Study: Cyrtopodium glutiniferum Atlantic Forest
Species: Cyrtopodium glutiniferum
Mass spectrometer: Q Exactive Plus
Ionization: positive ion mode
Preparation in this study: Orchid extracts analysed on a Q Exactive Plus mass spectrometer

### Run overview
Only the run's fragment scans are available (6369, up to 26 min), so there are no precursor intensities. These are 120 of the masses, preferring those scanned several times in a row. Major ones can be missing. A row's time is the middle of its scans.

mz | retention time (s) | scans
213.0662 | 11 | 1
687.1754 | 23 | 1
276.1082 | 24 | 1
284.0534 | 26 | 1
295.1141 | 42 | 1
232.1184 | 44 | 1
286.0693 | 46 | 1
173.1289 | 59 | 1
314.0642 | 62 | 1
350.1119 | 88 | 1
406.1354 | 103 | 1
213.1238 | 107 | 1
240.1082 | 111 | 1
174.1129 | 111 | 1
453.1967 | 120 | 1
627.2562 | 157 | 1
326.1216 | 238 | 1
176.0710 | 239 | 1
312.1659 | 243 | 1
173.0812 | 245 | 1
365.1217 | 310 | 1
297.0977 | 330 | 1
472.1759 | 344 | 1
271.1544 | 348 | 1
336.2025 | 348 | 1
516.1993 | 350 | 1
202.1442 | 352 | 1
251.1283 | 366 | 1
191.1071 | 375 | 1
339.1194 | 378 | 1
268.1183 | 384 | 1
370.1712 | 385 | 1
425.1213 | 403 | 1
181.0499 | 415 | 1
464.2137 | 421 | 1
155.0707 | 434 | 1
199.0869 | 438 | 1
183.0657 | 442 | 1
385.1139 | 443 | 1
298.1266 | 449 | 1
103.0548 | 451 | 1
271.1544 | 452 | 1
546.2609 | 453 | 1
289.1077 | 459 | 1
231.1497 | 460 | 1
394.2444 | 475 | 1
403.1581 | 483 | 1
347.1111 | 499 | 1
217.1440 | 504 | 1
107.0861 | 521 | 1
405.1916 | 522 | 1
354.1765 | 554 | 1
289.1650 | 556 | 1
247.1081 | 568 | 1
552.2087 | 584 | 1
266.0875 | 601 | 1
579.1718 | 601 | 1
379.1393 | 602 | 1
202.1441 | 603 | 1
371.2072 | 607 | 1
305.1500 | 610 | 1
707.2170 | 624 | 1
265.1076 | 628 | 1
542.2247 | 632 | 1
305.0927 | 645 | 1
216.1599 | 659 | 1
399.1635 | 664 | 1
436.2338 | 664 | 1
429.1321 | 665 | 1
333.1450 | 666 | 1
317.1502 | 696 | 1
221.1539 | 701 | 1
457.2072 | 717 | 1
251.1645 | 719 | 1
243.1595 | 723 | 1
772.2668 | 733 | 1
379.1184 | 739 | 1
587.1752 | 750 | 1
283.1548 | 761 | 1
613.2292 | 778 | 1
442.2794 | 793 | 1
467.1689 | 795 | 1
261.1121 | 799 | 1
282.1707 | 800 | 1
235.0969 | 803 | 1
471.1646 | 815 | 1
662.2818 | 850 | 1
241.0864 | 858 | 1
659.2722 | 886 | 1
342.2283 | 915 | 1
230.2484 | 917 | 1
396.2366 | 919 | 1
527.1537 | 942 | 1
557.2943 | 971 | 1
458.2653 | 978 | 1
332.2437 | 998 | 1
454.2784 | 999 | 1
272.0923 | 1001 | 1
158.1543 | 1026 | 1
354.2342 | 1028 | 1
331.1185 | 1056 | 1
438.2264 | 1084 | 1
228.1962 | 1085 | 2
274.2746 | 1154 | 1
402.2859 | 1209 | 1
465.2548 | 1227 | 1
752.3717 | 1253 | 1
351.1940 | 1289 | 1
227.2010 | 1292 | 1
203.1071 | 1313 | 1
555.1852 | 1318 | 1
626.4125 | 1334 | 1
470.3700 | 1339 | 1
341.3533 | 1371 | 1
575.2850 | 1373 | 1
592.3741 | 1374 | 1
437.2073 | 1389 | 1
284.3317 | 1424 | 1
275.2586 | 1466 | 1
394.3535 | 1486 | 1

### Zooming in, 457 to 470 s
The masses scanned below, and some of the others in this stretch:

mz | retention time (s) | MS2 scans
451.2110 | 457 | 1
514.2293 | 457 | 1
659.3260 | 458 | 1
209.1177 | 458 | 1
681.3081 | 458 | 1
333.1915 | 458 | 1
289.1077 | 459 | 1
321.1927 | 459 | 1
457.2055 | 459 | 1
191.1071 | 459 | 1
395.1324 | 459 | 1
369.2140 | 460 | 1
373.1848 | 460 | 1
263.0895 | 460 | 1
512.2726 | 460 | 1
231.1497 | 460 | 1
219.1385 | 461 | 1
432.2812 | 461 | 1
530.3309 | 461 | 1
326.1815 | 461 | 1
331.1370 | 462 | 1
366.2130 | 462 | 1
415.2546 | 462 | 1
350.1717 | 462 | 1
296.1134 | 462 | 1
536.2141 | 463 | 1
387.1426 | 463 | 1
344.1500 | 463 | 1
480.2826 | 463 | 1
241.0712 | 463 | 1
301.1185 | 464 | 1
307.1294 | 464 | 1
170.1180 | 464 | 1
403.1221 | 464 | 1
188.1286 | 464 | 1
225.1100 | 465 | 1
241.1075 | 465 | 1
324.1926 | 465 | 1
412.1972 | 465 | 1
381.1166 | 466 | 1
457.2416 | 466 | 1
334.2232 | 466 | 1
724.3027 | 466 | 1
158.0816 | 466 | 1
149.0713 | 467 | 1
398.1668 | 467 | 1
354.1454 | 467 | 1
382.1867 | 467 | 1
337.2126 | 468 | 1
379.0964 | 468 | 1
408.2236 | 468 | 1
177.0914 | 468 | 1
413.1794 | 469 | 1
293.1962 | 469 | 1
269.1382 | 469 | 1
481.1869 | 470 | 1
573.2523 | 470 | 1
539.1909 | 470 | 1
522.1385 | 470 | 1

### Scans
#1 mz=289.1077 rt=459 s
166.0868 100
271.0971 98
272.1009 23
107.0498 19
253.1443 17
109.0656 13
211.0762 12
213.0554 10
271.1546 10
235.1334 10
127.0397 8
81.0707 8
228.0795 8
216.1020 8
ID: Ion C16H17O5+, likely [M+H]+ of C16H16O5; structure open.
Peaks: 81.0707: C6H9+; 107.0498: C7H7O+; 109.0656: C7H9O+; 127.0397: C6H7O3+; 211.0762: C14H11O2+ (C2H6O3 lost); 213.0554: C13H9O3+ (C3H8O2 lost); 271.0971: C16H15O4+ (H2O lost)

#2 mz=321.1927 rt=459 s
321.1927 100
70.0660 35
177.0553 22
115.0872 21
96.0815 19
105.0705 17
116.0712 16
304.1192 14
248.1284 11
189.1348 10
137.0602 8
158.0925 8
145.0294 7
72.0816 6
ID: Ion formula probably C16H25N4O3+. This ion alone may not settle the call.
Peaks: 70.0660: C4H8N+; 72.0816: C4H10N+; 96.0815: C6H10N+; 105.0705: C8H9+; 115.0872: C5H11N2O+; 116.0712: C5H10NO2+; 137.0602: C8H9O2+; 145.0294: C9H5O2+; 158.0925: C6H12N3O2+; 177.0553: C10H9O3+; 189.1348: C7H17N4O2+; 248.1284: C12H16N4O2+•; 321.1927: C16H25N4O3+ (precursor)

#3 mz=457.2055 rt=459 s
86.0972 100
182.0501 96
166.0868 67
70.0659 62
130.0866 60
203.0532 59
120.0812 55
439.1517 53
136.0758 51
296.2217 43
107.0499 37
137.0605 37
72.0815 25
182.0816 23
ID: Fragments with one fitting formula: 137.0605 C8H9O2+, 130.0866 C6H12NO2+, 120.0812 C8H10N+, 107.0499 C7H7O+, 86.0972 C5H12N+, 72.0815 C4H10N+, 70.0659 C4H8N+.

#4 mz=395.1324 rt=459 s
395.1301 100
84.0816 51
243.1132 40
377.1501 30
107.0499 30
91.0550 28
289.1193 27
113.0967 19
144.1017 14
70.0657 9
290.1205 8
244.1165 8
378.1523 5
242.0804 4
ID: Fragments with one fitting formula: 113.0967 C7H13O+, 107.0499 C7H7O+, 91.0550 C7H7+, 84.0816 C5H10N+, 70.0657 C4H8N+.

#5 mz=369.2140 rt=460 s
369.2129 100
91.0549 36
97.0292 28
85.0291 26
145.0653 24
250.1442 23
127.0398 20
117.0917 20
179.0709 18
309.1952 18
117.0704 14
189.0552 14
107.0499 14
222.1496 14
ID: Ranked ion formulas (unconfirmed): C17H29N4O5+, score 0.43. Fragments with one fitting formula: 145.0653 C10H9O+, 127.0398 C6H7O3+, 117.0917 C6H13O2+, 117.0704 C9H9+, 107.0499 C7H7O+, 97.0292 C5H5O2+, 91.0549 C7H7+, 85.0291 C4H5O2+.

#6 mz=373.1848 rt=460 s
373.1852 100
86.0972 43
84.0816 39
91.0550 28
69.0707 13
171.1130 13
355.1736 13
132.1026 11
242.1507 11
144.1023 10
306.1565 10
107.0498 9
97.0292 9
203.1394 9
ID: Fragments with one fitting formula: 144.1023 C7H14NO2+, 132.1026 C6H14NO2+, 107.0498 C7H7O+, 97.0292 C5H5O2+, 91.0550 C7H7+, 86.0972 C5H12N+, 84.0816 C5H10N+.

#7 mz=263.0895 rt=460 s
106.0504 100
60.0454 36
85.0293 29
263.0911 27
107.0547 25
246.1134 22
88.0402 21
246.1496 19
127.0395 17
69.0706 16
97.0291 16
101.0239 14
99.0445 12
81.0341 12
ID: Ion formula probably C12H16NaO5+. This ion alone may not settle the call. Much of the strong signal is not assigned to this ion.

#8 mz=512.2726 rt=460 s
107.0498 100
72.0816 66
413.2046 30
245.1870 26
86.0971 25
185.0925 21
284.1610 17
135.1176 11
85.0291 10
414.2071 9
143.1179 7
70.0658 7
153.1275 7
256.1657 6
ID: Fragments with one fitting formula: 135.1176 C10H15+, 107.0498 C7H7O+, 86.0971 C5H12N+, 85.0291 C4H5O2+, 72.0816 C4H10N+, 70.0658 C4H8N+.

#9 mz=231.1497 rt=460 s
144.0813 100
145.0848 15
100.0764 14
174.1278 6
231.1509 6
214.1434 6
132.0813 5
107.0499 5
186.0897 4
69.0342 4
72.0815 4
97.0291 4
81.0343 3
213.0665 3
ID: Ion C14H19N2O+, likely [M+H]+ of C14H18N2O; structure open. Class: Indoles and derivatives.
Peaks: 69.0342: C4H5O+; 100.0764: C5H10NO+; 107.0499: C7H7O+; 132.0813: C9H10N+ (C5H9NO lost); 144.0813: C10H10N+ (C4H9NO lost); 174.1278: C12H16N+ (C2H3NO lost); 231.1509: C14H19N2O+ (precursor)

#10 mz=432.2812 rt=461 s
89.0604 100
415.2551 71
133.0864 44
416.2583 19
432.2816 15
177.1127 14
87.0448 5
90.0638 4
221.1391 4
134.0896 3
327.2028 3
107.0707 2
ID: Likely Nonaethylene glycol, OCCOCCOCCOCCOCCOCCOCCOCCOCCO (C18H38O10, [M+NH4]+). Class: Organooxygen compounds.
Chance of each structure for C18H38O10 [M+NH4]+: Nonaethylene glycol, OCCOCCOCCOCCOCCOCCOCCOCCOCCO: 0.86; not listed: 0.14
Peaks: 87.0448: C4H7O2+; 89.0604: C4H9O2+; 133.0864: C6H13O3+; 177.1127: C8H17O4+; 415.2551: C18H39O10+ (NH3 lost); 432.2816: C18H42NO10+ (precursor)

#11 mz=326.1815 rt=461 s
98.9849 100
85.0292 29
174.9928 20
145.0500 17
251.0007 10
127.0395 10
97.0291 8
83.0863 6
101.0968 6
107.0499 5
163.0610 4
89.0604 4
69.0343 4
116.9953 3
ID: Ion C13H28NO8+, likely [M+NH4]+ of C13H24O8; structure open. Much of the strong signal is not assigned to this ion.

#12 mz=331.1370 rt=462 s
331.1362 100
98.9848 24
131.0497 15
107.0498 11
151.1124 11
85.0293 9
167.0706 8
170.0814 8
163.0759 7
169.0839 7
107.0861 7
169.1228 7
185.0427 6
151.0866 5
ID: Appears at about the same time as scan 11, and together they fit one molecule, C13H24O8, as [M+NH4]+ there and [M+Na]+ here. From this scan alone: Mass differences fit C6H10O5 to 169.0839. Fragments with one fitting formula: 169.1228 C10H17O2+, 151.1124 C10H15O+, 107.0861 C8H11+, 107.0498 C7H7O+, 85.0293 C4H5O2+.

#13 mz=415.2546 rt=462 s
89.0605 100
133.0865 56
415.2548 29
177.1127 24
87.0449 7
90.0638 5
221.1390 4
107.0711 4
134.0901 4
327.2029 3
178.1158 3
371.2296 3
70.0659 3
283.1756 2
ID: Comes out with scan 10, and the two masses fit one molecule, C18H38O10, as [M+NH4]+ there and [M+H]+ here. C18H38O10, seen as [M+H]+. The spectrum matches Nonaethylene glycol, OCCOCCOCCOCCOCCOCCOCCOCCOCCO (MSI level 2). Compound class: Organooxygen compounds.
Peaks: 87.0449: C4H7O2+; 89.0605: C4H9O2+; 107.0711: C4H11O3+; 133.0865: C6H13O3+; 177.1127: C8H17O4+; 221.1390: C10H21O5+; 327.2029: C14H31O8+ (C4H8O2 lost); 371.2296: C16H35O9+ (C2H4O lost); 415.2548: C18H39O10+ (precursor)

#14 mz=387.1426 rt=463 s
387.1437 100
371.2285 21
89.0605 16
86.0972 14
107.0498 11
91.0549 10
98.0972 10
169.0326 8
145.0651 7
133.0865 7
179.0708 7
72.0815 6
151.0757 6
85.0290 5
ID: Fragments with one fitting formula: 145.0651 C10H9O+, 133.0865 C6H13O3+, 107.0498 C7H7O+, 98.0972 C6H12N+, 91.0549 C7H7+, 89.0605 C4H9O2+, 86.0972 C5H12N+, 85.0290 C4H5O2+, 72.0815 C4H10N+.

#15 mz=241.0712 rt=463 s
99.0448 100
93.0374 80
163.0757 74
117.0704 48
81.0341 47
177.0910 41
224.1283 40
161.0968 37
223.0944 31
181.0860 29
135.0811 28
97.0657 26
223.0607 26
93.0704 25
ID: Ion formula probably C11H13O6+.
Peaks: 81.0341: C5H5O+; 93.0704: C7H9+; 97.0657: C6H9O+; 99.0448: C5H7O2+; 117.0704: C9H9+; 135.0811: C9H11O+; 163.0757: C10H11O2+ (CH2O4 lost); 223.0607: C11H11O5+ (H2O lost)

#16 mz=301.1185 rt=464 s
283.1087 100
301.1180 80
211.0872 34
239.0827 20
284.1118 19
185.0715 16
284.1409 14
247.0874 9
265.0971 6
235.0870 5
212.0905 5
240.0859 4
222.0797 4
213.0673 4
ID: Ranked ion formulas (unconfirmed): C16H17N2O4+, score 0.94. Top candidate: [M+H]+ of C16H16N2O4. Under C16H17N2O4+: peaks explained: 283.1087 C16H15N2O3+, 247.0874 C16H11N2O+, 239.0827 C14H11N2O2+, 235.0870 C15H11N2O+, 211.0872 C13H11N2O+, 185.0715 C11H9N2O+. Mass differences fit H2O to 283.1087.

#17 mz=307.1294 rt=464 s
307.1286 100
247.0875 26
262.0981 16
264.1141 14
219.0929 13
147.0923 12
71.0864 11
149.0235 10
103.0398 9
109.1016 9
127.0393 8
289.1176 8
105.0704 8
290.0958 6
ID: Fragments with one fitting formula: 147.0923 C9H11N2+, 127.0393 C6H7O3+, 109.1016 C8H13+, 105.0704 C8H9+, 103.0398 C4H7O3+.

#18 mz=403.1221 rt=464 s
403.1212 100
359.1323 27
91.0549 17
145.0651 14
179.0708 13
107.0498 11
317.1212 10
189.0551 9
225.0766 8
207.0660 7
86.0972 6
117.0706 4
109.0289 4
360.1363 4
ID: Mass differences fit CO2 to 359.1323. Fragments with one fitting formula: 145.0651 C10H9O+, 117.0706 C9H9+, 109.0289 C6H5O2+, 107.0498 C7H7O+, 91.0549 C7H7+, 86.0972 C5H12N+.

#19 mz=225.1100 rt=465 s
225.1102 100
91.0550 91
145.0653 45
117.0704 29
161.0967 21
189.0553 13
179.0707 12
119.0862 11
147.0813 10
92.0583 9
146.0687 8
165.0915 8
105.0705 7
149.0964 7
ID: Ion C10H18NaO4+, likely [M+Na]+ of C10H18O4; structure open.
Peaks: 91.0550: C7H7+; 105.0705: C8H9+; 117.0704: C9H9+; 119.0862: C9H11+; 147.0813: C10H11O+; 149.0964: C10H13O+; 165.0915: C10H13O2+; 225.1102: C10H18NaO4+ (precursor)

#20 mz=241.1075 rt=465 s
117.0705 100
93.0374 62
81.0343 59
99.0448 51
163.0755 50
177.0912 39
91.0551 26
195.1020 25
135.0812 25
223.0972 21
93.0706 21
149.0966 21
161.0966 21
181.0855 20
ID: Mass differences fit H2O to 223.0972, CH2O2 to 195.1020, CH2O2 + H2O to 177.0912. Fragments with one fitting formula: 161.0966 C11H13O+, 149.0966 C10H13O+, 135.0812 C9H11O+, 117.0705 C9H9+, 99.0448 C5H7O2+, 93.0706 C7H9+, 91.0551 C7H7+, 81.0343 C5H5O+.

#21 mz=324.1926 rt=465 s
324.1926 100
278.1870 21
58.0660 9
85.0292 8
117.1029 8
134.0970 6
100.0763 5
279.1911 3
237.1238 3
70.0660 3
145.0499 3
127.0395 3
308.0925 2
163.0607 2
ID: Mass differences fit CH2O2 to 278.1870. Fragments with one fitting formula: 134.0970 C9H12N+, 127.0395 C6H7O3+, 117.1029 C5H13N2O+, 100.0763 C5H10NO+, 85.0292 C4H5O2+, 70.0660 C4H8N+.

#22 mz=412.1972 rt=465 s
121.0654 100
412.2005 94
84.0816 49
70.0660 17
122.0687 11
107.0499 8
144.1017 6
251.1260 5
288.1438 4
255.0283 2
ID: Fragments with one fitting formula: 121.0654 C8H9O+, 107.0499 C7H7O+, 84.0816 C5H10N+.

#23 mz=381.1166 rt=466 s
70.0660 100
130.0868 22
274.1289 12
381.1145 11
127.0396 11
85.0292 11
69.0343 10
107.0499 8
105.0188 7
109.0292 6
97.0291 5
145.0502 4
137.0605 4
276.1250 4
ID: Fragments with one fitting formula: 130.0868 C6H12NO2+, 127.0396 C6H7O3+, 109.0292 C6H5O2+, 107.0499 C7H7O+, 105.0188 C3H5O4+, 97.0291 C5H5O2+, 85.0292 C4H5O2+, 69.0343 C4H5O+.

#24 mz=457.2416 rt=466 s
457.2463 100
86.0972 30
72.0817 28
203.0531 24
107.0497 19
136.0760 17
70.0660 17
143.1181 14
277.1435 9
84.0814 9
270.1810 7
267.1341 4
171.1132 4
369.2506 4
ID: Fragments with one fitting formula: 136.0760 C8H10NO+, 107.0497 C7H7O+, 86.0972 C5H12N+, 84.0814 C5H10N+, 70.0660 C4H8N+.

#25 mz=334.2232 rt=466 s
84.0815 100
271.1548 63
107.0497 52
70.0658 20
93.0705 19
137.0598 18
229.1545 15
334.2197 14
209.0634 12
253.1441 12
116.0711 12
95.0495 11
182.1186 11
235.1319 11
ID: Ranked ion formulas (unconfirmed): C16H32NO6+, score 0.66. Under C16H32NO6+: fragment formulas: 271.1548 C14H23O5+, 253.1441 C14H21O4+, 182.1186 C10H16NO2+, 137.0598 C8H9O2+, 107.0497 C7H7O+, 95.0495 C6H7O+, 93.0705 C7H9+.

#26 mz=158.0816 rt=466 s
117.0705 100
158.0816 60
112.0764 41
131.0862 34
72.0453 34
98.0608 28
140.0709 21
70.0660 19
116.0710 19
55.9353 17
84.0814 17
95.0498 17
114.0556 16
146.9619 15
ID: Ion C7H12NO3+, likely [M+H]+ of C7H11NO3; structure open.
Peaks: 70.0660: C4H8N+ (C3H4O3 lost); 72.0453: C3H6NO+ (C4H6O2 lost); 84.0814: C5H10N+ (C2H2O3 lost); 95.0498: C6H7O+ (CH5NO2 lost); 98.0608: C5H8NO+ (C2H4O2 lost); 112.0764: C6H10NO+ (CH2O2 lost); 114.0556: C5H8NO2+ (C2H4O lost); 116.0710: C5H10NO2+ (C2H2O lost); 140.0709: C7H10NO2+ (H2O lost); 158.0816: C7H12NO3+ (precursor)

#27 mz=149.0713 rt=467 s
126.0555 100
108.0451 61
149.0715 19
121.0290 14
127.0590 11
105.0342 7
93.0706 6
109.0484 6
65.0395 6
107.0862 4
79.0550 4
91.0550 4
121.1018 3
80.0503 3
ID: Ion formula probably C8H9N2O+.

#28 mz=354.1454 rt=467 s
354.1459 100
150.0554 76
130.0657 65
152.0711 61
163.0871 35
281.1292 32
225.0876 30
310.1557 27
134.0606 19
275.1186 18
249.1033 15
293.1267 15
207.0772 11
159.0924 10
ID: Ion C19H20N3O4+, likely [M+H]+ of C19H19N3O4; structure open.
Chance of each structure for C19H19N3O4 [M+H]+: Cc1ncc(CO)c(C2NC(C(=O)O)Cc3c2[nH]c2ccccc32)c1O: 0.46; Cc1ncc(CO)c(C=NC(Cc2c[nH]c3ccccc23)C(=O)O)c1O: 0.09; O=C(O)C1=CC(=CC=NC(Cc2c[nH]c3ccccc23)C(=O)O)CCN1: 0.03; not listed: 0.42
Peaks: 130.0657: C9H8N+; 134.0606: C8H8NO+; 150.0554: C8H8NO2+; 152.0711: C8H10NO2+; 159.0924: C10H11N2+; 163.0871: C9H11N2O+; 207.0772: C10H11N2O3+; 225.0876: C10H13N2O4+; 249.1033: C16H13N2O+; 275.1186: C18H15N2O+ (CH5NO3 lost); 281.1292: C17H17N2O2+ (C2H3NO2 lost); 310.1557: C18H20N3O2+ (CO2 lost); 354.1459: C19H20N3O4+ (precursor)

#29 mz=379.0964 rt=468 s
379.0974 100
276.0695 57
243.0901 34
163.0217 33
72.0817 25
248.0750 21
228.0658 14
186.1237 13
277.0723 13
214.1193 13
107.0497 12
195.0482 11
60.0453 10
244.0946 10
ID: Fragments with one fitting formula: 107.0497 C7H7O+.

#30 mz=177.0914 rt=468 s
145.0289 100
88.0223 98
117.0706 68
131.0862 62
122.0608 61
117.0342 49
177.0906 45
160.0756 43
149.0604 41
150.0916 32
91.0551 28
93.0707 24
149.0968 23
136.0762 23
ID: Ion formula probably C11H13O2+.

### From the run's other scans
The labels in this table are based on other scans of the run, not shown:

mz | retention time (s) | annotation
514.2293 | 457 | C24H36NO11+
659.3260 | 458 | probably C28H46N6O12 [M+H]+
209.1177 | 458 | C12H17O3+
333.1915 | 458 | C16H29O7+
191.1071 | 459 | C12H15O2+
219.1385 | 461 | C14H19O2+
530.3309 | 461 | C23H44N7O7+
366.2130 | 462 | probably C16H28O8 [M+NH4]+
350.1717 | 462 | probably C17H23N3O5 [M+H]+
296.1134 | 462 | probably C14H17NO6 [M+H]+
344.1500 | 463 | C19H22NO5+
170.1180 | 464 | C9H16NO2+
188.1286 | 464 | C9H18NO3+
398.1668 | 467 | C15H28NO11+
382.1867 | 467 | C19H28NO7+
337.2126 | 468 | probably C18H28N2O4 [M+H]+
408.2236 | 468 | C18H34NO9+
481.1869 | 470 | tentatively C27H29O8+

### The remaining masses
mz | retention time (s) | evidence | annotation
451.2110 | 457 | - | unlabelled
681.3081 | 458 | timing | probably [M+Na]+ of the molecule that gives 659.3260 (C28H46N6O12)
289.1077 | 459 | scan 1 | probably C16H16O5 [M+H]+
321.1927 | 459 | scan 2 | tentatively C16H25N4O3+
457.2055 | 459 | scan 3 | unlabelled
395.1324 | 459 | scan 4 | unlabelled
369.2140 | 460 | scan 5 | unlabelled
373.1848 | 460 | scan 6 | unlabelled
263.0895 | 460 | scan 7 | tentatively C12H16NaO5+ (the spectrum may be mixed)
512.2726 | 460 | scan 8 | unlabelled
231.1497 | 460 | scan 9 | probably C14H18N2O [M+H]+
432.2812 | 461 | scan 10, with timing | probably [M+NH4]+ of the molecule that gives 415.2546 (putatively Nonaethylene glycol), usually a lab contaminant
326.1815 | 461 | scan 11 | probably C13H24O8 [M+NH4]+ (the spectrum may be mixed)
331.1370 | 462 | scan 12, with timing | probably [M+Na]+ of the molecule that gives 326.1815 (C13H24O8)
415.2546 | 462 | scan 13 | putatively Nonaethylene glycol, C18H38O10 [M+H]+, usually a lab contaminant
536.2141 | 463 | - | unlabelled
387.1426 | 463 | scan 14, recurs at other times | unlabelled (perhaps background, or a peak's tail)
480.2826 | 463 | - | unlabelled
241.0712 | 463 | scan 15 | tentatively C11H13O6+
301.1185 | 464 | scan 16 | unlabelled
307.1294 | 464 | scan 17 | unlabelled
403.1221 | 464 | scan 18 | unlabelled
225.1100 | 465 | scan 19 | probably C10H18O4 [M+Na]+
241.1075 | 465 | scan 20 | unlabelled
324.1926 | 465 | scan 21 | unlabelled
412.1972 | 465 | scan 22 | unlabelled
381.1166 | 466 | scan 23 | unlabelled
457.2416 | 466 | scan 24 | unlabelled
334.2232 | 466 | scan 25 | unlabelled
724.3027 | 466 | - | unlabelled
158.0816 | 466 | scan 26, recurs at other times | probably C7H11NO3 [M+H]+ (perhaps background, or a peak's tail)
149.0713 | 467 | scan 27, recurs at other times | tentatively C8H9N2O+ (perhaps background, or a peak's tail)
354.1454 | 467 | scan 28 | probably C19H19N3O4 [M+H]+
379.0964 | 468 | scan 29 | unlabelled
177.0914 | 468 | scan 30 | tentatively C11H13O2+
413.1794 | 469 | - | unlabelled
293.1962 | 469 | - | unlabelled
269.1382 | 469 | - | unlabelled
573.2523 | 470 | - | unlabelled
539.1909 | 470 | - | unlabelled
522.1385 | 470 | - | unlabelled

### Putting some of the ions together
- At 458 s, 2 masses probably come from one molecule, C28H46N6O12: 659.3260 [M+H]+ and 681.3081 [M+Na]+.
- At 461 s, 2 masses probably come from one molecule, C13H24O8: 326.1815 [M+NH4]+ and 331.1370 [M+Na]+.
- At 462 s, 2 masses probably come from one molecule, putatively Nonaethylene glycol (C18H38O10), usually a lab contaminant: 415.2546 [M+H]+ and 432.2812 [M+NH4]+.